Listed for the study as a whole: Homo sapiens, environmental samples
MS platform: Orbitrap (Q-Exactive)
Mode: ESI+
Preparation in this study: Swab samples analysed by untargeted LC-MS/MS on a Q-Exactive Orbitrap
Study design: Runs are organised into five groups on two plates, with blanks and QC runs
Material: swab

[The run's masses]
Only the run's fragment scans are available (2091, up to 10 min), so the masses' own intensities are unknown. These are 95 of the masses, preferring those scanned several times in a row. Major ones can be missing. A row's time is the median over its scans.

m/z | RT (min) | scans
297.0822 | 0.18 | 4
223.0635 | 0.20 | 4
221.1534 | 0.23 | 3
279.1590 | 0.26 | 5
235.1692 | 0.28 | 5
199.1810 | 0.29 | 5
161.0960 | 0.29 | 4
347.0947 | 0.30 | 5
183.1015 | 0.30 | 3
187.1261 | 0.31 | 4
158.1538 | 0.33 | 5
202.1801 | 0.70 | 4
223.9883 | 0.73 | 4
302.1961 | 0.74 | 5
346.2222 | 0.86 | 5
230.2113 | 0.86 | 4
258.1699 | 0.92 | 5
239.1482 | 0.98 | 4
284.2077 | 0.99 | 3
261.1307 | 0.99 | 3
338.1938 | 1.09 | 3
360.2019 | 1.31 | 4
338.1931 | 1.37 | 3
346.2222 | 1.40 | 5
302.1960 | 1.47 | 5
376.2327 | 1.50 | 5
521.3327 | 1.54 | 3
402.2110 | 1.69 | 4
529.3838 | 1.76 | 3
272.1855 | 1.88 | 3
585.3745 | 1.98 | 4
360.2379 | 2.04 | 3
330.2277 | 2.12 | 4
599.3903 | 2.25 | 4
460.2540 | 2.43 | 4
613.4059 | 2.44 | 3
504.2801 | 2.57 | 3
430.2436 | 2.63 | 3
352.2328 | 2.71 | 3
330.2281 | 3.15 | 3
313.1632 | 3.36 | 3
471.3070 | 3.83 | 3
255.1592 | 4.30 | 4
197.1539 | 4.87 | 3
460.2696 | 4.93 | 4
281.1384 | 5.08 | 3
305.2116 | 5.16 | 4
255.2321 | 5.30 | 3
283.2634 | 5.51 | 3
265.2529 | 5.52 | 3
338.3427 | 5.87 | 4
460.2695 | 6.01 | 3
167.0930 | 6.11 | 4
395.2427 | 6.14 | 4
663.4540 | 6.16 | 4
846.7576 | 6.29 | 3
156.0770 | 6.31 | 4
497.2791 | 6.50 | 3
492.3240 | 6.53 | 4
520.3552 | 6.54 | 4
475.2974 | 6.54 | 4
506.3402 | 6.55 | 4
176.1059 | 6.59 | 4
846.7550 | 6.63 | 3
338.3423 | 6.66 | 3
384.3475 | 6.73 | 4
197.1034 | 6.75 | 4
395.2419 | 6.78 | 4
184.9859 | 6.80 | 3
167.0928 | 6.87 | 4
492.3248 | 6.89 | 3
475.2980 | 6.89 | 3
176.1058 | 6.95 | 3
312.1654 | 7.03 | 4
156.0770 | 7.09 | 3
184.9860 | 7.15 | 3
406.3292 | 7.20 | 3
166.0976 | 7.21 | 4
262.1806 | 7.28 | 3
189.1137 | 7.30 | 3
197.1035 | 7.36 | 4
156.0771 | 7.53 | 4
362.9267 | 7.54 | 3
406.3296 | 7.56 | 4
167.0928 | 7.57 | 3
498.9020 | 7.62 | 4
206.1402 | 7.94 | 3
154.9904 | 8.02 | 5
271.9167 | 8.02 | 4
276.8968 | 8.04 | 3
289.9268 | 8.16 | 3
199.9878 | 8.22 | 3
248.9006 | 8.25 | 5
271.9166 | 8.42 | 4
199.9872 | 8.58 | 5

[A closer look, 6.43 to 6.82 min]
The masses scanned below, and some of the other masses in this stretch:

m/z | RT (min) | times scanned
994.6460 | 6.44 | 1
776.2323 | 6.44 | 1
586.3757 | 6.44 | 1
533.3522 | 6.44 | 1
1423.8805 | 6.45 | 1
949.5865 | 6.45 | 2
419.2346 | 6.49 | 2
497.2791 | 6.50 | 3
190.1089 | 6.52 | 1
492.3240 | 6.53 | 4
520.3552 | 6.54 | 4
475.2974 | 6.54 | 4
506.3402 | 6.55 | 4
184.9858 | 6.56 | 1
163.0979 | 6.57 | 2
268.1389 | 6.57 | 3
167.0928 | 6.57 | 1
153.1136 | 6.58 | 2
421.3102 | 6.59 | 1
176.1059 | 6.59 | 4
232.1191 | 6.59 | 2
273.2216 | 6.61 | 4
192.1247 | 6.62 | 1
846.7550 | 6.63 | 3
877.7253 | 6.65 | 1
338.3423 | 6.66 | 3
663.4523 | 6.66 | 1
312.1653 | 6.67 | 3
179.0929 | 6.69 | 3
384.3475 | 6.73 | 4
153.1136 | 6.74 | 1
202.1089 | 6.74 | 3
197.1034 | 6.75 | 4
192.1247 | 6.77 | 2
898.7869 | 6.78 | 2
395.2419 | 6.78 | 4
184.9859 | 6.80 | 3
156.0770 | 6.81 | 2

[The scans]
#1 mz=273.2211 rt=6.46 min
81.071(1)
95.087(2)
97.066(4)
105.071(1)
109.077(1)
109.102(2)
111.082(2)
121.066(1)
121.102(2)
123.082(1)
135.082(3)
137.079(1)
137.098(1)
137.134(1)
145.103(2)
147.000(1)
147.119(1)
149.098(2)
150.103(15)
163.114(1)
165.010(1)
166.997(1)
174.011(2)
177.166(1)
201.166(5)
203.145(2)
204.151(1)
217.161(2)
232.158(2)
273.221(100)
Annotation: C19H29O+; most likely C19H28O as [M+H]+. No structure assigned.

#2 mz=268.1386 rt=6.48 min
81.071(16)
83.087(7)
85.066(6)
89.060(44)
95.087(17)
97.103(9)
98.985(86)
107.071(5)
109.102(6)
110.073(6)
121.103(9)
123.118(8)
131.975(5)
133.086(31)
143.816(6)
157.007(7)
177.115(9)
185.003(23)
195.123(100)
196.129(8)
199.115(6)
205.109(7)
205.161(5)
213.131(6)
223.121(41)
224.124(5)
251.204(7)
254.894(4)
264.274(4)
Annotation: Ion formula probably C10H22NO7+. This spectrum alone may not be enough to confirm it. (p = 0.61).
Peaks:
205.109: C9H17O5+
195.123: C8H19O5+
133.086: C6H13O3+
109.102: C8H13+
107.071: C4H11O3+
89.060: C4H9O2+
83.087: C6H11+
81.071: C6H9+

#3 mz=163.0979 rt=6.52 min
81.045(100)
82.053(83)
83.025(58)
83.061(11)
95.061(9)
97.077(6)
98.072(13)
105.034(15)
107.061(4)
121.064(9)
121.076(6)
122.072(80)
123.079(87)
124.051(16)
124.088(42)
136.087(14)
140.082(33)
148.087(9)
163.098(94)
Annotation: Composition C8H11N4+; not identified further. (p = 1.00).
Peaks:
163.098: C8H11N4+ precursor
136.087: C7H10N3+
124.088: C6H10N3+
123.079: C6H9N3+•
122.072: C6H8N3+
121.076: C7H9N2+
107.061: C6H7N2+
98.072: C4H8N3+
97.077: C5H9N2+
95.061: C5H7N2+
83.061: C4H7N2+
81.045: C4H5N2+

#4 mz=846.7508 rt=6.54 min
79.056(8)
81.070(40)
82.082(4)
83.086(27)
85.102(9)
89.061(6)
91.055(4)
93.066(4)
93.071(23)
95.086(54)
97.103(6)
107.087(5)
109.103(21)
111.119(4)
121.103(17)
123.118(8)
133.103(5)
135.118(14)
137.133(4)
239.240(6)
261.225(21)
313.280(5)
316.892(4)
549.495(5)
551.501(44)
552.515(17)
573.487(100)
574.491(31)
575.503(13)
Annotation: Lipid: TG 50:3 (C53H96O6, [M+NH4]+).
Peaks:
575.503: C37H67O4+
573.487: C37H65O4+
137.133: C10H17+
109.103: C8H13+
107.087: C8H11+
95.086: C7H11+
91.055: C7H7+
85.102: C6H13+
83.086: C6H11+
81.070: C6H9+

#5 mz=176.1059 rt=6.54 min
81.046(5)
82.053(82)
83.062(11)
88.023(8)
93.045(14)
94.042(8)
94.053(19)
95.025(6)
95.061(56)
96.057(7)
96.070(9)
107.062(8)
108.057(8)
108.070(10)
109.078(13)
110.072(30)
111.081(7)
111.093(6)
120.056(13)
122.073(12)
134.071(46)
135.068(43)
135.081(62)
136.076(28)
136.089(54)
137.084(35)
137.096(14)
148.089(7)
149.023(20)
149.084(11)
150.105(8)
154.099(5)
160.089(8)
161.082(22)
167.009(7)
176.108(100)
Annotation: By mass alone: 136.076 C8H10NO+, 135.081 C9H11O+, 134.071 C7H8N3+, 120.056 C6H6N3+, 111.081 C7H11O+, 110.072 C5H8N3+. Commonly read as 136.076 (tyrosine immonium), 110.072 (histidine immonium), though other structures fit.

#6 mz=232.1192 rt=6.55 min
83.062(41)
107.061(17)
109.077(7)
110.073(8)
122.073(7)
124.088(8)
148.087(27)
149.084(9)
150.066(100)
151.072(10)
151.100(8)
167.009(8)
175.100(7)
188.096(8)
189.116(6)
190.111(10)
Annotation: Ion formula probably C11H14N5O+. Another ion of the same compound would help confirm this. (p = 0.87).
Peaks:
150.066: C7H8N3O+
148.087: C8H10N3+
109.077: C6H9N2+
107.061: C6H7N2+

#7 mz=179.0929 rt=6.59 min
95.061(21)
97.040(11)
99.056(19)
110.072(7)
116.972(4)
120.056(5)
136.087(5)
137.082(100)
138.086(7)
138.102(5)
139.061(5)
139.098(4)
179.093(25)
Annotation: Composition C8H11N4O+; not identified further. (p = 0.96).
Peaks:
179.093: C8H11N4O+ precursor
139.061: C5H7N4O+
137.082: C6H9N4+
136.087: C7H10N3+
120.056: C6H6N3+
110.072: C5H8N3+
99.056: C4H7N2O+
97.040: C4H5N2O+
95.061: C5H7N2+

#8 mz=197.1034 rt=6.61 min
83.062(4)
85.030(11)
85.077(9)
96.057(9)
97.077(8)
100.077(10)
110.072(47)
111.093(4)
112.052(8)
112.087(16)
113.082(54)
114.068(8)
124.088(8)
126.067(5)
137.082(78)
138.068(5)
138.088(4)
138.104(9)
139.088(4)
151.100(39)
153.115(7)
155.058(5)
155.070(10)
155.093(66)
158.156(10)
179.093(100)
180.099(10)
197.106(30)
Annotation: C8H13N4O2+; most likely C8H12N4O2 as [M+H]+. No structure assigned. (p = 0.86).
Peaks:
179.093: C8H11N4O+
155.093: C6H11N4O+
153.115: C7H13N4+
137.082: C6H9N4+
126.067: C5H8N3O+
113.082: C4H9N4+
112.087: C5H10N3+
111.093: C6H11N2+
110.072: C5H8N3+
83.062: C4H7N2+

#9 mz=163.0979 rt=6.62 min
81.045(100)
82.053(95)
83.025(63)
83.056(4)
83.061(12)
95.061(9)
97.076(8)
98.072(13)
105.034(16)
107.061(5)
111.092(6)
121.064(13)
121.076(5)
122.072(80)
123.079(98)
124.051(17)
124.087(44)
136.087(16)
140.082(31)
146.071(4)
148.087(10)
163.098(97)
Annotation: Composition C8H11N4+; not identified further. (p = 1.00).
Peaks:
163.098: C8H11N4+ precursor
146.071: C8H8N3+
136.087: C7H10N3+
124.087: C6H10N3+
123.079: C6H9N3+•
122.072: C6H8N3+
121.076: C7H9N2+
121.064: C6H7N3+•
107.061: C6H7N2+
98.072: C4H8N3+
97.076: C5H9N2+
95.061: C5H7N2+
83.061: C4H7N2+
81.045: C4H5N2+

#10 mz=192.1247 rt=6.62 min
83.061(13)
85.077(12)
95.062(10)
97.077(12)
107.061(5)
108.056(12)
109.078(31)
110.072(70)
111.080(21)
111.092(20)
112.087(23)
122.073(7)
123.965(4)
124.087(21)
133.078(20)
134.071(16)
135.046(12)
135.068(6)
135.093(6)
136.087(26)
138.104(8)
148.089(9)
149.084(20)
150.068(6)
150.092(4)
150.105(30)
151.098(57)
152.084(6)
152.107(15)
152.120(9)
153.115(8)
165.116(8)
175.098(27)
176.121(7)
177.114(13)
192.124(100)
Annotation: Composition C9H14N5+; not identified further. (p = 0.96).
Peaks:
192.124: C9H14N5+ precursor
175.098: C9H11N4+
151.098: C7H11N4+
136.087: C7H10N3+
135.068: C6H7N4+
134.071: C7H8N3+
124.087: C6H10N3+
112.087: C5H10N3+
111.092: C6H11N2+
110.072: C5H8N3+
108.056: C5H6N3+
107.061: C6H7N2+
97.077: C5H9N2+
83.061: C4H7N2+

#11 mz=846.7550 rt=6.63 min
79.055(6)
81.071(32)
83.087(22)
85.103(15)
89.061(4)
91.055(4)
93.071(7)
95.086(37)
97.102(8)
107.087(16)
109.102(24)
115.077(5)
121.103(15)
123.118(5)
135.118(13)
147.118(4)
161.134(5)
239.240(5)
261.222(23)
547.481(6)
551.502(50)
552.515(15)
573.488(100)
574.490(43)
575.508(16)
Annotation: Level 3: TG 50:3 | C53H96O6 | [M+NH4]+. Sum composition; the individual chains are not resolved.
Peaks:
575.508: C37H67O4+
573.488: C37H65O4+
261.222: C18H29O+
147.118: C11H15+
135.118: C10H15+
109.102: C8H13+
97.102: C7H13+
95.086: C7H11+
93.071: C7H9+
91.055: C7H7+
79.055: C6H7+

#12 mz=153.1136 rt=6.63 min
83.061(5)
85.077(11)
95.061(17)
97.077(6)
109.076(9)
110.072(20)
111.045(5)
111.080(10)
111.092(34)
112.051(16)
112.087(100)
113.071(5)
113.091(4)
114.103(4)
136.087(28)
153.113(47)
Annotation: Composition C7H13N4+; not identified further. (p = 1.00).
Peaks:
153.113: C7H13N4+ precursor
136.087: C7H10N3+
114.103: C5H12N3+
112.087: C5H10N3+
111.092: C6H11N2+
110.072: C5H8N3+
109.076: C6H9N2+
97.077: C5H9N2+
95.061: C5H7N2+
85.077: C4H9N2+
83.061: C4H7N2+

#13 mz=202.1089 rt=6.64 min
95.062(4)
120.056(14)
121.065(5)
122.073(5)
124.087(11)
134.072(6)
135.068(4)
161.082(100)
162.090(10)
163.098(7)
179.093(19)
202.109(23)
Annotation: Composition C10H12N5+; not identified further. Another ion of the same compound would help confirm this. (p = 0.94).
Peaks:
202.109: C10H12N5+ precursor
163.098: C8H11N4+
161.082: C8H9N4+
134.072: C7H8N3+
124.087: C6H10N3+
120.056: C6H6N3+

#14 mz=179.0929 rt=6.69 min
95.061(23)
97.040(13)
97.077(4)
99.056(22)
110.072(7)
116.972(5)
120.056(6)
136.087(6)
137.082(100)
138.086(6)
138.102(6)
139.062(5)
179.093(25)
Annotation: Composition C8H11N4O+; not identified further. (p = 0.96).
Peaks:
179.093: C8H11N4O+ precursor
139.062: C5H7N4O+
137.082: C6H9N4+
136.087: C7H10N3+
120.056: C6H6N3+
110.072: C5H8N3+
99.056: C4H7N2O+
97.077: C5H9N2+
97.040: C4H5N2O+
95.061: C5H7N2+

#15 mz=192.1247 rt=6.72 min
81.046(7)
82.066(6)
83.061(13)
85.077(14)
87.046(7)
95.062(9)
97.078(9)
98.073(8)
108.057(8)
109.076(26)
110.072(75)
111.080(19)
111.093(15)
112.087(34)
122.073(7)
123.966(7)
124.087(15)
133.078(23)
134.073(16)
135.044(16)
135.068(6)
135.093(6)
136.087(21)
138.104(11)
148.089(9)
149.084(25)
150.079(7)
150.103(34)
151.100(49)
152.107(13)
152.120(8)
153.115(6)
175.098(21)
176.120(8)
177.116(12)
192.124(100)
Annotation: Composition C9H14N5+; not identified further. (p = 0.96).
Peaks:
192.124: C9H14N5+ precursor
175.098: C9H11N4+
152.107: C7H12N4+•
150.103: C8H12N3+
150.079: C6H8N5+
136.087: C7H10N3+
135.093: C8H11N2+
135.068: C6H7N4+
124.087: C6H10N3+
112.087: C5H10N3+
110.072: C5H8N3+
109.076: C6H9N2+
85.077: C4H9N2+
83.061: C4H7N2+

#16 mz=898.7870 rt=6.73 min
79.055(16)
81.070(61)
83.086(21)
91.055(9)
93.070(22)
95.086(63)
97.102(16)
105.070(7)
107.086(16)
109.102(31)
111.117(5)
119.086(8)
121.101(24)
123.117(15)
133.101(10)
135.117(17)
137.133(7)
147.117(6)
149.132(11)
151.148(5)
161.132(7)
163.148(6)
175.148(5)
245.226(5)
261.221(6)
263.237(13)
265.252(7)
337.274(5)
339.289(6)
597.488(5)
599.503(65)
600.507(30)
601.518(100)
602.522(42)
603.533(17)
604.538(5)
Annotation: Level 3: TG 54:5 | C57H100O6 | [M+NH4]+. Only the total of carbons and double bonds is known.
Peaks:
601.518: C39H69O4+
599.503: C39H67O4+
597.488: C39H65O4+
339.289: C21H39O3+
337.274: C21H37O3+
265.252: C18H33O+
263.237: C18H31O+
261.221: C18H29O+
245.226: C18H29+
175.148: C13H19+
163.148: C12H19+
161.132: C12H17+
151.148: C11H19+
149.132: C11H17+
147.117: C11H15+
137.133: C10H17+
135.117: C10H15+
133.101: C10H13+
121.101: C9H13+
119.086: C9H11+
111.117: C8H15+
109.102: C8H13+
107.086: C8H11+
105.070: C8H9+
97.102: C7H13+
95.086: C7H11+
93.070: C7H9+
91.055: C7H7+
83.086: C6H11+
81.070: C6H9+
79.055: C6H7+

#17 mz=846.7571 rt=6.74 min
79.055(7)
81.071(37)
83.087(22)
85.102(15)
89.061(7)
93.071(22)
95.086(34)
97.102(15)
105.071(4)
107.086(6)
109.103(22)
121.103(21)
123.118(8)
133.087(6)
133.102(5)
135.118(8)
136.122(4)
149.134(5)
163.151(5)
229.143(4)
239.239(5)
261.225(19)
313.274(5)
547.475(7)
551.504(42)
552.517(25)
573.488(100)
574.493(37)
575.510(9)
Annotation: Lipid: TG 50:3 (C53H96O6, [M+NH4]+).
Peaks:
573.488: C37H65O4+
551.504: C35H67O4+
547.475: C35H63O4+
313.274: C19H37O3+
149.134: C11H17+
135.118: C10H15+
133.102: C10H13+
107.086: C8H11+
105.071: C8H9+
97.102: C7H13+
95.086: C7H11+
85.102: C6H13+
81.071: C6H9+
79.055: C6H7+

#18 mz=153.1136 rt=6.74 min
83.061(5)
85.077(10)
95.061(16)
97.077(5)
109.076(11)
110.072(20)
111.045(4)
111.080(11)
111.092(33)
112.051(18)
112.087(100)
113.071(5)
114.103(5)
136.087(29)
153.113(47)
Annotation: Composition C7H13N4+; not identified further. (p = 1.00).
Peaks:
153.113: C7H13N4+ precursor
136.087: C7H10N3+
114.103: C5H12N3+
112.087: C5H10N3+
111.092: C6H11N2+
110.072: C5H8N3+
109.076: C6H9N2+
97.077: C5H9N2+
95.061: C5H7N2+
85.077: C4H9N2+
83.061: C4H7N2+

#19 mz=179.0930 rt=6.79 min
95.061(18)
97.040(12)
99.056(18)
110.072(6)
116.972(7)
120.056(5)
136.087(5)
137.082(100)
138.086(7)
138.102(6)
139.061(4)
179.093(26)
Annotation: Composition C8H11N4O+; not identified further. (p = 0.96).
Peaks:
179.093: C8H11N4O+ precursor
139.061: C5H7N4O+
137.082: C6H9N4+
136.087: C7H10N3+
120.056: C6H6N3+
110.072: C5H8N3+
99.056: C4H7N2O+
97.040: C4H5N2O+
95.061: C5H7N2+

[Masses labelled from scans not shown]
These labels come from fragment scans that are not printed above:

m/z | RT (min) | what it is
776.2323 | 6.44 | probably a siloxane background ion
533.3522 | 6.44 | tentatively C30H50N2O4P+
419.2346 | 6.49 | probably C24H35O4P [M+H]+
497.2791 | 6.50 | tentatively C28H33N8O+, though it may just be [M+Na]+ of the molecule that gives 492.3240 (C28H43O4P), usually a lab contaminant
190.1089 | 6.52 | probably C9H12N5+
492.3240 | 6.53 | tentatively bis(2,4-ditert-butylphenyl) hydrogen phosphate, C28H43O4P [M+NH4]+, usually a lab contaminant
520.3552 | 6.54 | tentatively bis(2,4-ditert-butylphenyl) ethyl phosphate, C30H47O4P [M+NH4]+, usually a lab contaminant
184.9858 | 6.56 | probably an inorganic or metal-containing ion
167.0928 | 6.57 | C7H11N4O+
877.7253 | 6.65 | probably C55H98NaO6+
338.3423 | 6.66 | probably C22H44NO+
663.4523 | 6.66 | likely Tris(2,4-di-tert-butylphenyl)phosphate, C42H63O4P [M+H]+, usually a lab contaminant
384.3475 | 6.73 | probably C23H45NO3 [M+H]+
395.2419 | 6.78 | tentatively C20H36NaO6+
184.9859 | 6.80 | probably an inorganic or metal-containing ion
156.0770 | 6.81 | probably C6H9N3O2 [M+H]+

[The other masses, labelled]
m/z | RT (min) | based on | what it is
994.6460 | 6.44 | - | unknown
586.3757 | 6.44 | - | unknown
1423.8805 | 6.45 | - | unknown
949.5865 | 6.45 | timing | probably [2M+H]+ of the molecule that gives 492.3240 (C28H43O4P), usually a lab contaminant
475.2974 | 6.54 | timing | probably [M+H]+ of the molecule that gives 492.3240 (C28H43O4P), usually a lab contaminant
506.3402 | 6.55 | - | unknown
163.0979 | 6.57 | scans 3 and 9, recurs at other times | C8H11N4+ (perhaps background, or a peak's tail)
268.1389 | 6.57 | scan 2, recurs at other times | tentatively C10H22NO7+ (perhaps background, or a peak's tail)
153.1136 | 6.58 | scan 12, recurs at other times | C7H13N4+ (perhaps background, or a peak's tail)
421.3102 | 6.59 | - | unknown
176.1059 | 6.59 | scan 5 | unknown
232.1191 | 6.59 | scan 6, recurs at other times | tentatively C11H14N5O+ (perhaps background, or a peak's tail)
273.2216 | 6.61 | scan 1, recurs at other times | probably C19H28O [M+H]+ (perhaps background, or a peak's tail)
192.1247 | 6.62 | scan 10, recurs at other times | C9H14N5+ (perhaps background, or a peak's tail)
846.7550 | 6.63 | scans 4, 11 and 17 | TG 50:3, C53H96O6 [M+NH4]+
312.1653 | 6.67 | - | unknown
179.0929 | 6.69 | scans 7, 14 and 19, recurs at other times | C8H11N4O+ (perhaps background, or a peak's tail)
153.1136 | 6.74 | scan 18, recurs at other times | C7H13N4+ (perhaps background, or a peak's tail)
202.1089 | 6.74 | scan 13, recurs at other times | probably C10H12N5+ (perhaps background, or a peak's tail)
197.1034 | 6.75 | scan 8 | probably C8H12N4O2 [M+H]+
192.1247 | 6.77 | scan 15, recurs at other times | C9H14N5+ (perhaps background, or a peak's tail)
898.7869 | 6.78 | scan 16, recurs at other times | TG 54:5, C57H100O6 [M+NH4]+ (perhaps background, or a peak's tail)

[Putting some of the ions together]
- At 6.53 min, 3 masses probably come from one molecule, tentatively bis(2,4-ditert-butylphenyl) hydrogen phosphate (C28H43O4P), usually a lab contaminant: 492.3240 [M+NH4]+, 475.2974 [M+H]+ and 949.5865 [2M+H]+.